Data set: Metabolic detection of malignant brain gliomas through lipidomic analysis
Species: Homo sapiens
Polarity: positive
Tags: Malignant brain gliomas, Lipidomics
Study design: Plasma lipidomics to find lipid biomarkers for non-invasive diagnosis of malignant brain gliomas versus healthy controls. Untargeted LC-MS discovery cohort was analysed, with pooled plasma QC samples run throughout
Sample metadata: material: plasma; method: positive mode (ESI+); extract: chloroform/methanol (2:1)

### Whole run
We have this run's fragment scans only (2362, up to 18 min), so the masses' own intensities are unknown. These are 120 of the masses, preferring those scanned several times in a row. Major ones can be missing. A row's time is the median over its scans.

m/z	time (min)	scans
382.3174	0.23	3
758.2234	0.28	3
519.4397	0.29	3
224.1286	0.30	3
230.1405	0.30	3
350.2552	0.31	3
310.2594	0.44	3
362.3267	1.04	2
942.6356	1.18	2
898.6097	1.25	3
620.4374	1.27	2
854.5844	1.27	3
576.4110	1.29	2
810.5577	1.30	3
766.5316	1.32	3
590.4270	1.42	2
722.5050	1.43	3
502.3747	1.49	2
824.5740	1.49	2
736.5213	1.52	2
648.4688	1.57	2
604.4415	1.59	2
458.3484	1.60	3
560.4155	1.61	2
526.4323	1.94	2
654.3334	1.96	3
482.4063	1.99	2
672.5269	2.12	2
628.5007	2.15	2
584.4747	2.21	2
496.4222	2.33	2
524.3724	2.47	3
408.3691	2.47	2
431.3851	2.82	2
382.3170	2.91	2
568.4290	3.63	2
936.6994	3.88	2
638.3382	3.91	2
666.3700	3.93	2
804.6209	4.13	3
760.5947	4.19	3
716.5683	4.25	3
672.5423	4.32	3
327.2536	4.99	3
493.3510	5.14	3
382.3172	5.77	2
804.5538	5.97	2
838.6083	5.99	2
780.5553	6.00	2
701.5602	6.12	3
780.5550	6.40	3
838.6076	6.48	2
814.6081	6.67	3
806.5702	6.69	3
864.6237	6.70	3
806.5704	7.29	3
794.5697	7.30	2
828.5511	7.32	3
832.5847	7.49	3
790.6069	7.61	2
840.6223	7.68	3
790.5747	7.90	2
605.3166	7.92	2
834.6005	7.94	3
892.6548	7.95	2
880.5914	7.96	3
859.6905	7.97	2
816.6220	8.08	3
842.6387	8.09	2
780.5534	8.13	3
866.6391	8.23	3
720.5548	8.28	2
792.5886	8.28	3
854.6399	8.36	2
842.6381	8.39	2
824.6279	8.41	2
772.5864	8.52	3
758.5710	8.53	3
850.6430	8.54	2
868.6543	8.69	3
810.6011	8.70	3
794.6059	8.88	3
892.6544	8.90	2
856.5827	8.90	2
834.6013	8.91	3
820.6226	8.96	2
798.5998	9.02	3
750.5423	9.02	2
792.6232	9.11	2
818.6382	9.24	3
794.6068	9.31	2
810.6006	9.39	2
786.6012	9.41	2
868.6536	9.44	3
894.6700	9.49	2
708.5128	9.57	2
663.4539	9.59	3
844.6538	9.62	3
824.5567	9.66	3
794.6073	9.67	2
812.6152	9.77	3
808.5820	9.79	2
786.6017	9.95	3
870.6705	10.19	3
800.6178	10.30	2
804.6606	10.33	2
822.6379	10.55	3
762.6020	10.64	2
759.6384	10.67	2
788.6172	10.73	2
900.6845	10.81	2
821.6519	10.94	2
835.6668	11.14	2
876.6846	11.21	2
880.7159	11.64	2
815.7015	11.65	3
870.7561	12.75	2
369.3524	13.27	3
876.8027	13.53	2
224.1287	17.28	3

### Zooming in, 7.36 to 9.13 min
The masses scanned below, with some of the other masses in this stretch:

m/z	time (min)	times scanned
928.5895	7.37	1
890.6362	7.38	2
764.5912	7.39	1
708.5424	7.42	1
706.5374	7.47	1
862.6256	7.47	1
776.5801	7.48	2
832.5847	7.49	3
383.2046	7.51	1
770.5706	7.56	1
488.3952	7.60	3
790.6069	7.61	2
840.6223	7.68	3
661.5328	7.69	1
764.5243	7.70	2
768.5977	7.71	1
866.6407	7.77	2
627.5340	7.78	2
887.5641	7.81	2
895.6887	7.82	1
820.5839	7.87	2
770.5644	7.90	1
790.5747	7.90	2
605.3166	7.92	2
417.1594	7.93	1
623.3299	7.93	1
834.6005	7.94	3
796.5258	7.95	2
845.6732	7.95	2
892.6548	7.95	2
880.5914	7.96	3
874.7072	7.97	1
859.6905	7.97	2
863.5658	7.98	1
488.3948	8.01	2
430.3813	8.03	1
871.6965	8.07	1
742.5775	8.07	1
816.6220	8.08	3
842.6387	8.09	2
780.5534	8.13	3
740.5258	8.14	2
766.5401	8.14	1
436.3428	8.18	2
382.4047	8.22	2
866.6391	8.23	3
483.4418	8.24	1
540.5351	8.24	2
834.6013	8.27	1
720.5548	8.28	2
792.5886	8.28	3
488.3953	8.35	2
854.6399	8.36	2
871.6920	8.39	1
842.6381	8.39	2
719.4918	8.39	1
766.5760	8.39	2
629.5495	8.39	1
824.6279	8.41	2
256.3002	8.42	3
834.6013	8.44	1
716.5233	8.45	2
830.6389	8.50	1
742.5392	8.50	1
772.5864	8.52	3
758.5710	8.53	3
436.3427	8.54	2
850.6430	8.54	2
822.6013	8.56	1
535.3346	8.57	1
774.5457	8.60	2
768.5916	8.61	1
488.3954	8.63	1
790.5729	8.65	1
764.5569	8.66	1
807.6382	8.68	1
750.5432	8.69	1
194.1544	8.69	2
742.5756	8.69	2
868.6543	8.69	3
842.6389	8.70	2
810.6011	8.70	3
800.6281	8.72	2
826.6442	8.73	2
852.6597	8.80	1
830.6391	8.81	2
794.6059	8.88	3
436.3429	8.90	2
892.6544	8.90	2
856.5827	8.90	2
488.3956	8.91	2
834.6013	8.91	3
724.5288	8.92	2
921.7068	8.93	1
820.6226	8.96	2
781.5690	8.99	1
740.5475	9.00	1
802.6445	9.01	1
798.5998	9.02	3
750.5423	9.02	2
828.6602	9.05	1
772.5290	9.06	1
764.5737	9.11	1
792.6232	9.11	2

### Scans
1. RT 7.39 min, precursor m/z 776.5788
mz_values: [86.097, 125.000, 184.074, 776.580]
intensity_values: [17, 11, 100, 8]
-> Ion C42H83NO9P+, likely [M+H]+ of C42H82NO9P; structure open. Estimated probability 0.85. Class: Glycerophospholipids.
Peak assignments:
86.097 C5H12N+
125.000 C2H6O4P+
184.074 C5H15NO4P+
776.580 C42H83NO9P+ (precursor)

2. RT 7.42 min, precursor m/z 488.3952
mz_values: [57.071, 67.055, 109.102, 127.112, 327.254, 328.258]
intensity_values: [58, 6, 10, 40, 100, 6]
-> Ion formula probably C27H54NO6+.
Peak assignments:
57.071 C4H9+
67.055 C5H7+
109.102 C8H13+
127.112 C8H15O+
327.254 C19H35O4+

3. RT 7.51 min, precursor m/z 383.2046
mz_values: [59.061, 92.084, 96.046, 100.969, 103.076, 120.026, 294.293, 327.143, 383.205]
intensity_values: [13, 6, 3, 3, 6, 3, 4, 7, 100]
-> The ion is C18H32NaO7+. This ion alone may not settle the call.

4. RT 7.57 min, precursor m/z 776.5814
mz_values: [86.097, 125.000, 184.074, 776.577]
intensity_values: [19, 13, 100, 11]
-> Ion C42H83NO9P+, likely [M+H]+ of C42H82NO9P; structure open. Estimated probability 0.85.
Peak assignments:
86.097 C5H12N+
125.000 C2H6O4P+
184.074 C5H15NO4P+
776.577 C42H83NO9P+ (precursor)

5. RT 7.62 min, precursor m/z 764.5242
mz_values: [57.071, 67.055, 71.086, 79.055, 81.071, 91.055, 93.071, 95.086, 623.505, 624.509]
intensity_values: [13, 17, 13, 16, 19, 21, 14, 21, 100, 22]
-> The ion is C43H75NO8P+. Estimated probability 1.00.
Peak assignments:
57.071 C4H9+
67.055 C5H7+
71.086 C5H11+
79.055 C6H7+
81.071 C6H9+
91.055 C7H7+
93.071 C7H9+
95.086 C7H11+

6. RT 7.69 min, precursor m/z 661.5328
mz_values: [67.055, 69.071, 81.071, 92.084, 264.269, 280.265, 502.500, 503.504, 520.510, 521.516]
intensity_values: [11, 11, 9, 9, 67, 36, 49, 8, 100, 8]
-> Probably PE-Cer 34:1;O2, C36H73N2O6P, as [M+H]+. Estimated probability 0.79.
Peak assignments:
67.055 C5H7+
69.071 C5H9+
81.071 C6H9+
264.269 C18H34N+
280.265 C18H34NO+
502.500 C34H64NO+
520.510 C34H66NO2+

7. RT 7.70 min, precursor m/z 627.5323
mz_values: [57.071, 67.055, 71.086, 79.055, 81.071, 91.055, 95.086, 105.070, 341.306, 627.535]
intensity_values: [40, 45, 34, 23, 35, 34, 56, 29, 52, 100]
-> Ion formula probably C41H71O4+. Estimated probability 0.51.
Peak assignments:
57.071 C4H9+
67.055 C5H7+
71.086 C5H11+
79.055 C6H7+
81.071 C6H9+
91.055 C7H7+
95.086 C7H11+
105.070 C8H9+
341.306 C21H41O3+
627.535 C41H71O4+ (precursor)

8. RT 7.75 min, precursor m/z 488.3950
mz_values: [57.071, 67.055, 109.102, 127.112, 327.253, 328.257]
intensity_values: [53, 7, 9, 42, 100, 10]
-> Ion formula probably C27H54NO6+.
Peak assignments:
57.071 C4H9+
67.055 C5H7+
109.102 C8H13+
127.112 C8H15O+
327.253 C19H35O4+

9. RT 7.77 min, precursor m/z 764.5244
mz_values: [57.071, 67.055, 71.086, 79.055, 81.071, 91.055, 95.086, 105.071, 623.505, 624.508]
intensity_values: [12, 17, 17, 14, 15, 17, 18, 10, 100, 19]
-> The ion is C43H75NO8P+. Estimated probability 1.00.
Peak assignments:
57.071 C4H9+
67.055 C5H7+
71.086 C5H11+
79.055 C6H7+
81.071 C6H9+
91.055 C7H7+
95.086 C7H11+
105.071 C8H9+

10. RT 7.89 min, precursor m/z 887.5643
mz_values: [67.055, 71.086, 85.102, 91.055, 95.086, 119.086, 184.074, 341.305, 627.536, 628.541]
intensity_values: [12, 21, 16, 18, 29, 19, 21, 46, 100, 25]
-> Probably PI 38:4, C47H83O13P, as [M+H]+. Estimated probability 0.74.
Peak assignments:
67.055 C5H7+
71.086 C5H11+
85.102 C6H13+
91.055 C7H7+
95.086 C7H11+
119.086 C9H11+
341.305 C21H41O3+
627.536 C41H71O4+

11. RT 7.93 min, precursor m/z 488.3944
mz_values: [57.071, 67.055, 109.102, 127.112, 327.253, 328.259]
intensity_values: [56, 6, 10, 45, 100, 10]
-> Ion formula probably C27H54NO6+.
Peak assignments:
57.071 C4H9+
67.055 C5H7+
109.102 C8H13+
127.112 C8H15O+
327.253 C19H35O4+

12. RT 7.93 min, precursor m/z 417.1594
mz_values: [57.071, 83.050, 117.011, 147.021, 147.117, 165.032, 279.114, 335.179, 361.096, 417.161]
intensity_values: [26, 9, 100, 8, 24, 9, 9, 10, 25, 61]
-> Ion C19H31O6P2+, likely [M+H]+ of C19H30O6P2; structure open. Estimated probability 0.75.
Structure candidates for C19H30O6P2 [M+H]+, most likely first:
0.42 CC(C)(C)c1ccc(OP2OCC3(COP(O)OC3)CO2)c(C(C)(C)C)c1
0.03 CCCCOP1OCC2(CO1)COP(Oc1ccc(C(C)(C)C)cc1)OC2 (in silico)
0.55 none of these
Peak assignments:
57.071 C4H9+
83.050 C5H7O+
147.021 C5H8O3P+
147.117 C11H15+
279.114 C8H25O6P2+
335.179 C19H28O3P+ (loss of H3O3P)
417.161 C19H31O6P2+ (precursor)

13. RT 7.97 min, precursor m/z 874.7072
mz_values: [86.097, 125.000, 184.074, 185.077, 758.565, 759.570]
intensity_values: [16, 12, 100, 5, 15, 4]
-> Ion formula probably C49H98N2O8P+.

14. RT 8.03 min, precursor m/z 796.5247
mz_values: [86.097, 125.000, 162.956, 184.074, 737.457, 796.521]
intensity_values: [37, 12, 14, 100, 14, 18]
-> Probably PC 34:2, C42H80NO8P, as [M+K]+. This ion alone may not settle the call. Estimated probability 0.71.
Peak assignments:
86.097 C5H12N+
162.956 C2H5KO4P+
737.457 C39H71KO8P+ (loss of C3H9N)
796.521 C42H80KNO8P+ (precursor)

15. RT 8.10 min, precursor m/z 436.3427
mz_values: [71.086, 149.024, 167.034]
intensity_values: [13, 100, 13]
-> Ion C26H46NO4+, likely [M+NH4]+ of C26H42O4; structure open. Estimated probability 0.92.
Structure candidates for C26H42O4 [M+NH4]+, most likely first:
0.11 Dinonyl phthalate, CCCCCCCCCOC(=O)c1ccccc1C(=O)OCCCCCCCCC
0.05 Octyl decyl phthalate, CCCCCCCCCCOC(=O)c1ccccc1C(=O)OCCCCCCCC
0.04 1-O-heptyl 2-O-undecyl benzene-1,2-dicarboxylate, CCCCCCCCCCCOC(=O)c1ccccc1C(=O)OCCCCCCC
0.03 bis(2-ethylheptyl) benzene-1,2-dicarboxylate, CCCCCC(CC)COC(=O)c1ccccc1C(=O)OCC(CC)CCCCC
0.77 none of these
Peak assignments:
71.086 C5H11+
149.024 C8H5O3+
167.034 C8H7O4+

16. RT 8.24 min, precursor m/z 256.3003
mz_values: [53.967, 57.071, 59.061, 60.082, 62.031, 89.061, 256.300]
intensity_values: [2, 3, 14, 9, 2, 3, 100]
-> The ion is C17H38N+. A better scan would help confirm this.

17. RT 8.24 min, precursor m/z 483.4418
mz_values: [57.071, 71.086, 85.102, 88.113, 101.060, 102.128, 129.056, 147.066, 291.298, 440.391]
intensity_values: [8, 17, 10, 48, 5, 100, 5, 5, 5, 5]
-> The ion is C30H59O4+. A better scan would help confirm this. Some main peaks are unassigned, so the spectrum may be mixed.

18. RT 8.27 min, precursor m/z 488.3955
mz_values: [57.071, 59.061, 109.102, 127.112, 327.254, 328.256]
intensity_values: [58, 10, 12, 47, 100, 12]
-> Ion formula probably C27H54NO6+.
Peak assignments:
57.071 C4H9+
109.102 C8H13+
127.112 C8H15O+
327.254 C19H35O4+

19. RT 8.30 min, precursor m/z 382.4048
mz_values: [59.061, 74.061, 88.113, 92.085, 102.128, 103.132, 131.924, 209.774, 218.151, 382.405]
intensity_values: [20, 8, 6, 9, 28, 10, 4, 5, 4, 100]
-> The ion is C25H52NO+. A better scan would help confirm this.

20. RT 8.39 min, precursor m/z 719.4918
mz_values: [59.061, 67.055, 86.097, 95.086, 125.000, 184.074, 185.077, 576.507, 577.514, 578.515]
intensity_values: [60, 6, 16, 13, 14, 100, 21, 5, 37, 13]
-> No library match. No confident formula. Fragments with one fitting formula: 95.086 C7H11+, 86.097 C5H12N+, 67.055 C5H7+, 59.061 C2H7N2+.

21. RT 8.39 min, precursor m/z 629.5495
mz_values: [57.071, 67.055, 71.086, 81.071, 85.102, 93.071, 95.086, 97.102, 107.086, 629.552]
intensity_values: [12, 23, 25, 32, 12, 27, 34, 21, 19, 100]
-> Ion formula probably C41H73O4+. A better scan would help confirm this. Estimated probability 0.71.
Peak assignments:
57.071 C4H9+
67.055 C5H7+
71.086 C5H11+
81.071 C6H9+
85.102 C6H13+
93.071 C7H9+
95.086 C7H11+
97.102 C7H13+
107.086 C8H11+
629.552 C41H73O4+ (precursor)

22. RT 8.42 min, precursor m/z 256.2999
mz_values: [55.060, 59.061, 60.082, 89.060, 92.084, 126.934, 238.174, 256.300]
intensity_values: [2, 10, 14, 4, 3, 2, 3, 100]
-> Ion C17H38N+, likely [M]+ of C17H38N; structure open.

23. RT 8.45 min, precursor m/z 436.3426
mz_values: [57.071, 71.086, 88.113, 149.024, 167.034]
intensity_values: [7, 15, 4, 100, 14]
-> Ion C26H46NO4+, likely [M+NH4]+ of C26H42O4; structure open. Estimated probability 0.93.
Structure candidates for C26H42O4 [M+NH4]+, most likely first:
0.11 Dinonyl phthalate, CCCCCCCCCOC(=O)c1ccccc1C(=O)OCCCCCCCCC
0.05 Octyl decyl phthalate, CCCCCCCCCCOC(=O)c1ccccc1C(=O)OCCCCCCCC
0.04 1-O-heptyl 2-O-undecyl benzene-1,2-dicarboxylate, CCCCCCCCCCCOC(=O)c1ccccc1C(=O)OCCCCCCC
0.03 bis(2-ethylheptyl) benzene-1,2-dicarboxylate, CCCCCC(CC)COC(=O)c1ccccc1C(=O)OCC(CC)CCCCC
0.77 none of these
Peak assignments:
57.071 C4H9+
71.086 C5H11+
149.024 C8H5O3+
167.034 C8H7O4+

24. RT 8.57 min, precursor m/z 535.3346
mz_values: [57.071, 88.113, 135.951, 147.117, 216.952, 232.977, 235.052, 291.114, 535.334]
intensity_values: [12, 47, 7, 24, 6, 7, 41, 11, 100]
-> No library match. No confident formula. Fragments with one fitting formula: 147.117 C11H15+, 88.113 C5H14N+, 57.071 C4H9+.

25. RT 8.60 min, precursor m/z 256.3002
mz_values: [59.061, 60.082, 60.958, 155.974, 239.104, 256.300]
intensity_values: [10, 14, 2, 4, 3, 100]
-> The ion is C17H38N+.

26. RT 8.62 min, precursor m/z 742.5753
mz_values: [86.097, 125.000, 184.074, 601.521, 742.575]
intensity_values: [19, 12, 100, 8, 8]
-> Lipid: PC O-34:3 (C42H80NO7P, [M+H]+).
Peak assignments:
86.097 C5H12N+
125.000 C2H6O4P+
184.074 C5H15NO4P+
601.521 C39H69O4+
742.575 C42H81NO7P+ (precursor)

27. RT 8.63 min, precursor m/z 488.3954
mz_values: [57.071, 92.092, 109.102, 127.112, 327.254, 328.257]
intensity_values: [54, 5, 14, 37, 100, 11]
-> Ion formula probably C27H54NO6+.
Peak assignments:
57.071 C4H9+
109.102 C8H13+
127.112 C8H15O+
327.254 C19H35O4+

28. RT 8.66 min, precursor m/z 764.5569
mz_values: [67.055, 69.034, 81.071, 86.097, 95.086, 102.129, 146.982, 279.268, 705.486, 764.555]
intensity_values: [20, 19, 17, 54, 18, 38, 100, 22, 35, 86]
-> Comes out with scan 26, and together they fit one molecule, C42H80NO7P, as [M+H]+ there and [M+Na]+ here. From this scan alone: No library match. No confident formula. Mass differences fit C3H9N to 705.486. Fragments with one fitting formula: 102.129 C6H16N+, 95.086 C7H11+, 86.097 C5H12N+, 81.071 C6H9+, 69.034 C4H5O+, 67.055 C5H7+. Often a marker: 86.097 (leucine or isoleucine immonium); isomers are possible.

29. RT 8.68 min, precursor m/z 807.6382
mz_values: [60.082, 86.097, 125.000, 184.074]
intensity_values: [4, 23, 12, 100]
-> Ion formula probably C45H89N2NaO6P+. Estimated probability 0.77.
Peak assignments:
60.082 C3H10N+
86.097 C5H12N+

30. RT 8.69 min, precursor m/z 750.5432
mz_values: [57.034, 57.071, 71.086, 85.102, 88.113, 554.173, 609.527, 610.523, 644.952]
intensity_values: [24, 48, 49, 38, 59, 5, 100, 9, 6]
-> Tentatively the lipid PE O-38:6 (C43H76NO7P, [M+H]+). A better scan would help confirm this. Estimated probability 0.69.
Peak assignments:
57.034 C3H5O+
57.071 C4H9+
71.086 C5H11+
85.102 C6H13+
88.113 C5H14N+
609.527 C41H69O3+

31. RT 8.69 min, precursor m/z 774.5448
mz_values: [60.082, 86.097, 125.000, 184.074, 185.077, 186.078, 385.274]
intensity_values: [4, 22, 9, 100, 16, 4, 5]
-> The ion is C45H77NO7P+. A better scan would help confirm this. Estimated probability 0.93.
Peak assignments:
60.082 C3H10N+
86.097 C5H12N+
125.000 C2H6O4P+
184.074 C5H15NO4P+
385.274 C18H42O6P+

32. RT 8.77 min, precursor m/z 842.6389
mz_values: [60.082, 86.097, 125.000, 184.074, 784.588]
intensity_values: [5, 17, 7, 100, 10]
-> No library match. No confident formula. Fragments with one fitting formula: 86.097 C5H12N+, 60.082 C3H10N+.

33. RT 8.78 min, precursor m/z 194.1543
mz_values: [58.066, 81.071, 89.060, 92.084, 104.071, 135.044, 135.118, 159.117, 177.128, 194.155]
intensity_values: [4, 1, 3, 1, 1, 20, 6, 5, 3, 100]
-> Ion C12H20NO+, likely [M+H]+ of C12H19NO; structure open.

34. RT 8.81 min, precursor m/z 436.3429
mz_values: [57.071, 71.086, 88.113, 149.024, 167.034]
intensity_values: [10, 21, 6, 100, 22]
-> Ion C26H46NO4+, likely [M+NH4]+ of C26H42O4; structure open. Estimated probability 0.92.
Structure candidates for C26H42O4 [M+NH4]+, most likely first:
0.11 Dinonyl phthalate, CCCCCCCCCOC(=O)c1ccccc1C(=O)OCCCCCCCCC
0.05 Octyl decyl phthalate, CCCCCCCCCCOC(=O)c1ccccc1C(=O)OCCCCCCCC
0.04 1-O-heptyl 2-O-undecyl benzene-1,2-dicarboxylate, CCCCCCCCCCCOC(=O)c1ccccc1C(=O)OCCCCCCC
0.03 bis(2-ethylheptyl) benzene-1,2-dicarboxylate, CCCCCC(CC)COC(=O)c1ccccc1C(=O)OCC(CC)CCCCC
0.77 none of these
Peak assignments:
57.071 C4H9+
71.086 C5H11+
149.024 C8H5O3+
167.034 C8H7O4+

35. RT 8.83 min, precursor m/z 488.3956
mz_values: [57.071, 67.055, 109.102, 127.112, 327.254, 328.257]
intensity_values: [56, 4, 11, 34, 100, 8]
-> Ion formula probably C27H54NO6+.
Peak assignments:
57.071 C4H9+
67.055 C5H7+
109.102 C8H13+
127.112 C8H15O+
327.254 C19H35O4+

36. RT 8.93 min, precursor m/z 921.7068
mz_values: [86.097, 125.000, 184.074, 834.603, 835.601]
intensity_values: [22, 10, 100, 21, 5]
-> Ion C53H98N2O8P+, likely [M+NH4]+ of C53H94NO8P; structure open. Estimated probability 0.86.
Peak assignments:
86.097 C5H12N+
125.000 C2H6O4P+
184.074 C5H15NO4P+
834.603 C48H85NO8P+ (loss of C5H13N)
835.601 C47H84N2O8P+ (loss of C6H14)

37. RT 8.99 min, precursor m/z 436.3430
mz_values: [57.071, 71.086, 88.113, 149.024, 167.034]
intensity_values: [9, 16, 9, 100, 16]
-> Ion C26H46NO4+, likely [M+NH4]+ of C26H42O4; structure open. Estimated probability 0.92.
Structure candidates for C26H42O4 [M+NH4]+, most likely first:
0.11 Dinonyl phthalate, CCCCCCCCCOC(=O)c1ccccc1C(=O)OCCCCCCCCC
0.05 Octyl decyl phthalate, CCCCCCCCCCOC(=O)c1ccccc1C(=O)OCCCCCCCC
0.04 1-O-heptyl 2-O-undecyl benzene-1,2-dicarboxylate, CCCCCCCCCCCOC(=O)c1ccccc1C(=O)OCCCCCCC
0.03 bis(2-ethylheptyl) benzene-1,2-dicarboxylate, CCCCCC(CC)COC(=O)c1ccccc1C(=O)OCC(CC)CCCCC
0.77 none of these
Peak assignments:
57.071 C4H9+
71.086 C5H11+
149.024 C8H5O3+
167.034 C8H7O4+

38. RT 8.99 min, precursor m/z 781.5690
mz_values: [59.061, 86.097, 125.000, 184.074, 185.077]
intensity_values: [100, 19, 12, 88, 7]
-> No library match. No confident formula. Fragments with one fitting formula: 86.097 C5H12N+, 59.061 C2H7N2+.

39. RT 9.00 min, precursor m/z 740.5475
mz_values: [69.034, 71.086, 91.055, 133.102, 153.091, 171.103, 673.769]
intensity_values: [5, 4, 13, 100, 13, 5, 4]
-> Ion formula probably C45H74NO7+. Estimated probability 0.68.
Structure candidates for C45H70O7 [M+NH4]+, most likely first:
0.12 CCCCCCCCCCCCCCCC(=O)OCC(O)C1OC(c2ccc(CCC)cc2)OC2C(CCC)OC(c3ccc(CCC)cc3)OC12 (in silico)
0.03 CCCCCCCCCCCCCCCC(=O)OC(CO)C1OC(c2ccc(CCC)cc2)OC2C(CCC)OC(c3ccc(CCC)cc3)OC12 (in silico)
0.85 none of these
Peak assignments:
69.034 C4H5O+
71.086 C5H11+
91.055 C7H7+
133.102 C10H13+
171.103 C9H15O3+

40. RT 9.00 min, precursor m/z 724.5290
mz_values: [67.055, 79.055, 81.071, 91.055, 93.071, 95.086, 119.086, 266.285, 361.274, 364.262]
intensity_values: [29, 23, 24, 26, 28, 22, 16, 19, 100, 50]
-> Lipid PE O-36:5 (C41H74NO7P, [M+H]+); chains and positions are not fixed. Estimated probability 0.98.
Peak assignments:
67.055 C5H7+
79.055 C6H7+
81.071 C6H9+
91.055 C7H7+
93.071 C7H9+
95.086 C7H11+
119.086 C9H11+
266.285 C18H36N+
361.274 C23H37O3+
364.262 C18H39NO4P+

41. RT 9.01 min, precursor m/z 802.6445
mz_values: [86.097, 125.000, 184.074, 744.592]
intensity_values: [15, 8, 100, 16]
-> Tentatively the lipid SM 39:3;O3 (C44H85N2O7P, [M+NH4]+). Estimated probability 0.61.
Peak assignments:
86.097 C5H12N+
125.000 C2H6O4P+
184.074 C5H15NO4P+
744.592 C42H83NO7P+ (loss of C2H6N2)

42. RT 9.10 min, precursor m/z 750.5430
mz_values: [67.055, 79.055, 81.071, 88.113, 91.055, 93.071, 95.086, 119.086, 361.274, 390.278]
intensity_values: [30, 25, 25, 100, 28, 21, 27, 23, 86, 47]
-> The ion is C43H77NO7P+. Estimated probability 1.00.
Peak assignments:
67.055 C5H7+
79.055 C6H7+
81.071 C6H9+
88.113 C5H14N+
91.055 C7H7+
93.071 C7H9+
95.086 C7H11+
119.086 C9H11+
361.274 C23H37O3+
390.278 C20H41NO4P+

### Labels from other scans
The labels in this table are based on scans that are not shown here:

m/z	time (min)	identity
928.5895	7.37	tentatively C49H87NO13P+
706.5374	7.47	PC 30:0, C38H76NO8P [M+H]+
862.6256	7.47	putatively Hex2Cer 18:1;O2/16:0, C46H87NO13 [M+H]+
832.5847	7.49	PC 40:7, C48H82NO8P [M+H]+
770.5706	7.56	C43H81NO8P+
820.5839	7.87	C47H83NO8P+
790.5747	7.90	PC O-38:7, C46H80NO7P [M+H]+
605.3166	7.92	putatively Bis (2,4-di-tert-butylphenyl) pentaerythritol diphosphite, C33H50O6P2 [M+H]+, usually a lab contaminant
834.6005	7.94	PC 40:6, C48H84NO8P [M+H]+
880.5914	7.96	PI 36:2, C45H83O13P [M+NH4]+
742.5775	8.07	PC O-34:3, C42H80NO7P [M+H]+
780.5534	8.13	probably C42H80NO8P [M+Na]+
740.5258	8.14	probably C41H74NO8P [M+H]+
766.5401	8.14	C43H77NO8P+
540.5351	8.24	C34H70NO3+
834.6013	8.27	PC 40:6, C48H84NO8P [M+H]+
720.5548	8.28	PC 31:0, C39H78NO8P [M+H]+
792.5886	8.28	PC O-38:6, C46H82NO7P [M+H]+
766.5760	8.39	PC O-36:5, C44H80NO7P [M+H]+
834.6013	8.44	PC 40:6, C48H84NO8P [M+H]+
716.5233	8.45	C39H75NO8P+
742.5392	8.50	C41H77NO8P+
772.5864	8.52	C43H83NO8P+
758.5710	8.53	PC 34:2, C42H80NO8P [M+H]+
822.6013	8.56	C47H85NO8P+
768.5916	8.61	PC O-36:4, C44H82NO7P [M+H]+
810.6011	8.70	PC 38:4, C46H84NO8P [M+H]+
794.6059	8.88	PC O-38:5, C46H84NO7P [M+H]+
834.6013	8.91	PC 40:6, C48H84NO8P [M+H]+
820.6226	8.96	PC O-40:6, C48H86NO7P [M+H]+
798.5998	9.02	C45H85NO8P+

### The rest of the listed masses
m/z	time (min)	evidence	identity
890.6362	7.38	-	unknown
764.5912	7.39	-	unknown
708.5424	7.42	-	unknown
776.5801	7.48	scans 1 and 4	probably C42H82NO9P [M+H]+
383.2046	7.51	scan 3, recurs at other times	probably C18H32NaO7+ (perhaps background, or a peak's tail)
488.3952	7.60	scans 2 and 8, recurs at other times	tentatively C27H54NO6+ (perhaps background, or a peak's tail)
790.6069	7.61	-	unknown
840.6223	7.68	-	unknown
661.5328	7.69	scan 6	likely PE-Cer 34:1;O2, C36H73N2O6P [M+H]+
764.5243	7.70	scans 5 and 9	C43H75NO8P+
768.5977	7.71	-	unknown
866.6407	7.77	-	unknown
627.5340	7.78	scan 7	tentatively C41H71O4+
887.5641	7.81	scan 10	likely PI 38:4, C47H83O13P [M+H]+
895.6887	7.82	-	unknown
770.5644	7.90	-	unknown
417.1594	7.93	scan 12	probably C19H30O6P2 [M+H]+
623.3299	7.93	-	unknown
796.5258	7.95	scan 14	likely PC 34:2, C42H80NO8P [M+K]+
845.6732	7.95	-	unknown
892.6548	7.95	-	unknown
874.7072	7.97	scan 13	perhaps an isotope peak of C49H98N2O8P+
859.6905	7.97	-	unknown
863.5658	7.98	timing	probably [M+H]+ of the molecule that gives 880.5914 (PI 36:2)
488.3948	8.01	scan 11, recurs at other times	tentatively C27H54NO6+ (perhaps background, or a peak's tail)
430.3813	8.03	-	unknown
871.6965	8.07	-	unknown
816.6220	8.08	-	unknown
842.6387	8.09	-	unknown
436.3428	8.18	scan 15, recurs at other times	probably C26H42O4 [M+NH4]+ (perhaps background, or a peak's tail)
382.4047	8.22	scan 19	probably C25H52NO+
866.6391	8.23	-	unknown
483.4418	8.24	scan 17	probably C30H59O4+ (the spectrum may be mixed)
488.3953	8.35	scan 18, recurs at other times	tentatively C27H54NO6+ (perhaps background, or a peak's tail)
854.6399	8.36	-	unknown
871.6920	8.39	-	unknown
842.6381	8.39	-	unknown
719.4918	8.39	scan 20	unknown
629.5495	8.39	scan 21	tentatively C41H73O4+
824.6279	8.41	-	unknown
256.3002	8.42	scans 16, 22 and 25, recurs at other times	probably C17H38N [M]+ (perhaps background, or a peak's tail)
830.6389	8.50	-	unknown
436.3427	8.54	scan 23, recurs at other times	probably C26H42O4 [M+NH4]+ (perhaps background, or a peak's tail)
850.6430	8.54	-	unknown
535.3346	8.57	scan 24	unknown
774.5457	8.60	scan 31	probably C45H77NO7P+
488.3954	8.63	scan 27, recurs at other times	tentatively C27H54NO6+ (perhaps background, or a peak's tail)
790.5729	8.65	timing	probably [M+Na]+ of the molecule that gives 768.5916 (PC O-36:4)
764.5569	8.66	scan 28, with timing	probably [M+Na]+ of the molecule that gives 742.5756 (PC O-34:3)
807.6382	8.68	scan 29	tentatively C45H89N2NaO6P+
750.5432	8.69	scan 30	tentatively PE O-38:6, C43H76NO7P [M+H]+
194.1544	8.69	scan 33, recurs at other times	probably C12H19NO [M+H]+ (perhaps background, or a peak's tail)
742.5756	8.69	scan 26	PC O-34:3, C42H80NO7P [M+H]+
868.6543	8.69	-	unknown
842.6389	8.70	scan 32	unknown
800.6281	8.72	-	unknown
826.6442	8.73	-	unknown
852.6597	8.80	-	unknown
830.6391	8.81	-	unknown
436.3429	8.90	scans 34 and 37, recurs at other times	probably C26H42O4 [M+NH4]+ (perhaps background, or a peak's tail)
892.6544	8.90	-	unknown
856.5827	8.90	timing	probably [M+Na]+ of the molecule that gives 834.6013 (PC 40:6)
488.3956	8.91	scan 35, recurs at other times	tentatively C27H54NO6+ (perhaps background, or a peak's tail)
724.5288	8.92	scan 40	PE O-36:5, C41H74NO7P [M+H]+
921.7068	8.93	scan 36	probably C53H94NO8P [M+NH4]+
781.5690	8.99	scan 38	unknown
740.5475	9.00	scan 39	tentatively C45H74NO7+
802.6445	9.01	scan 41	tentatively SM 39:3;O3, C44H85N2O7P [M+NH4]+
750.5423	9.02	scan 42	C43H77NO7P+
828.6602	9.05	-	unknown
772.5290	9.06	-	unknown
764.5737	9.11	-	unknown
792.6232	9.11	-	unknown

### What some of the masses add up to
- At 7.96 min, 2 masses probably come from one molecule, PI 36:2 (C45H83O13P): 880.5914 [M+NH4]+ and 863.5658 [M+H]+.
- At 8.61 min, 2 masses probably come from one molecule, PC O-36:4 (C44H82NO7P): 768.5916 [M+H]+ and 790.5729 [M+Na]+.
- At 8.69 min, 2 masses probably come from one molecule, PC O-34:3 (C42H80NO7P): 742.5756 [M+H]+ and 764.5569 [M+Na]+.
- At 8.91 min, 2 masses probably come from one molecule, PC 40:6 (C48H84NO8P): 834.6013 [M+H]+ and 856.5827 [M+Na]+.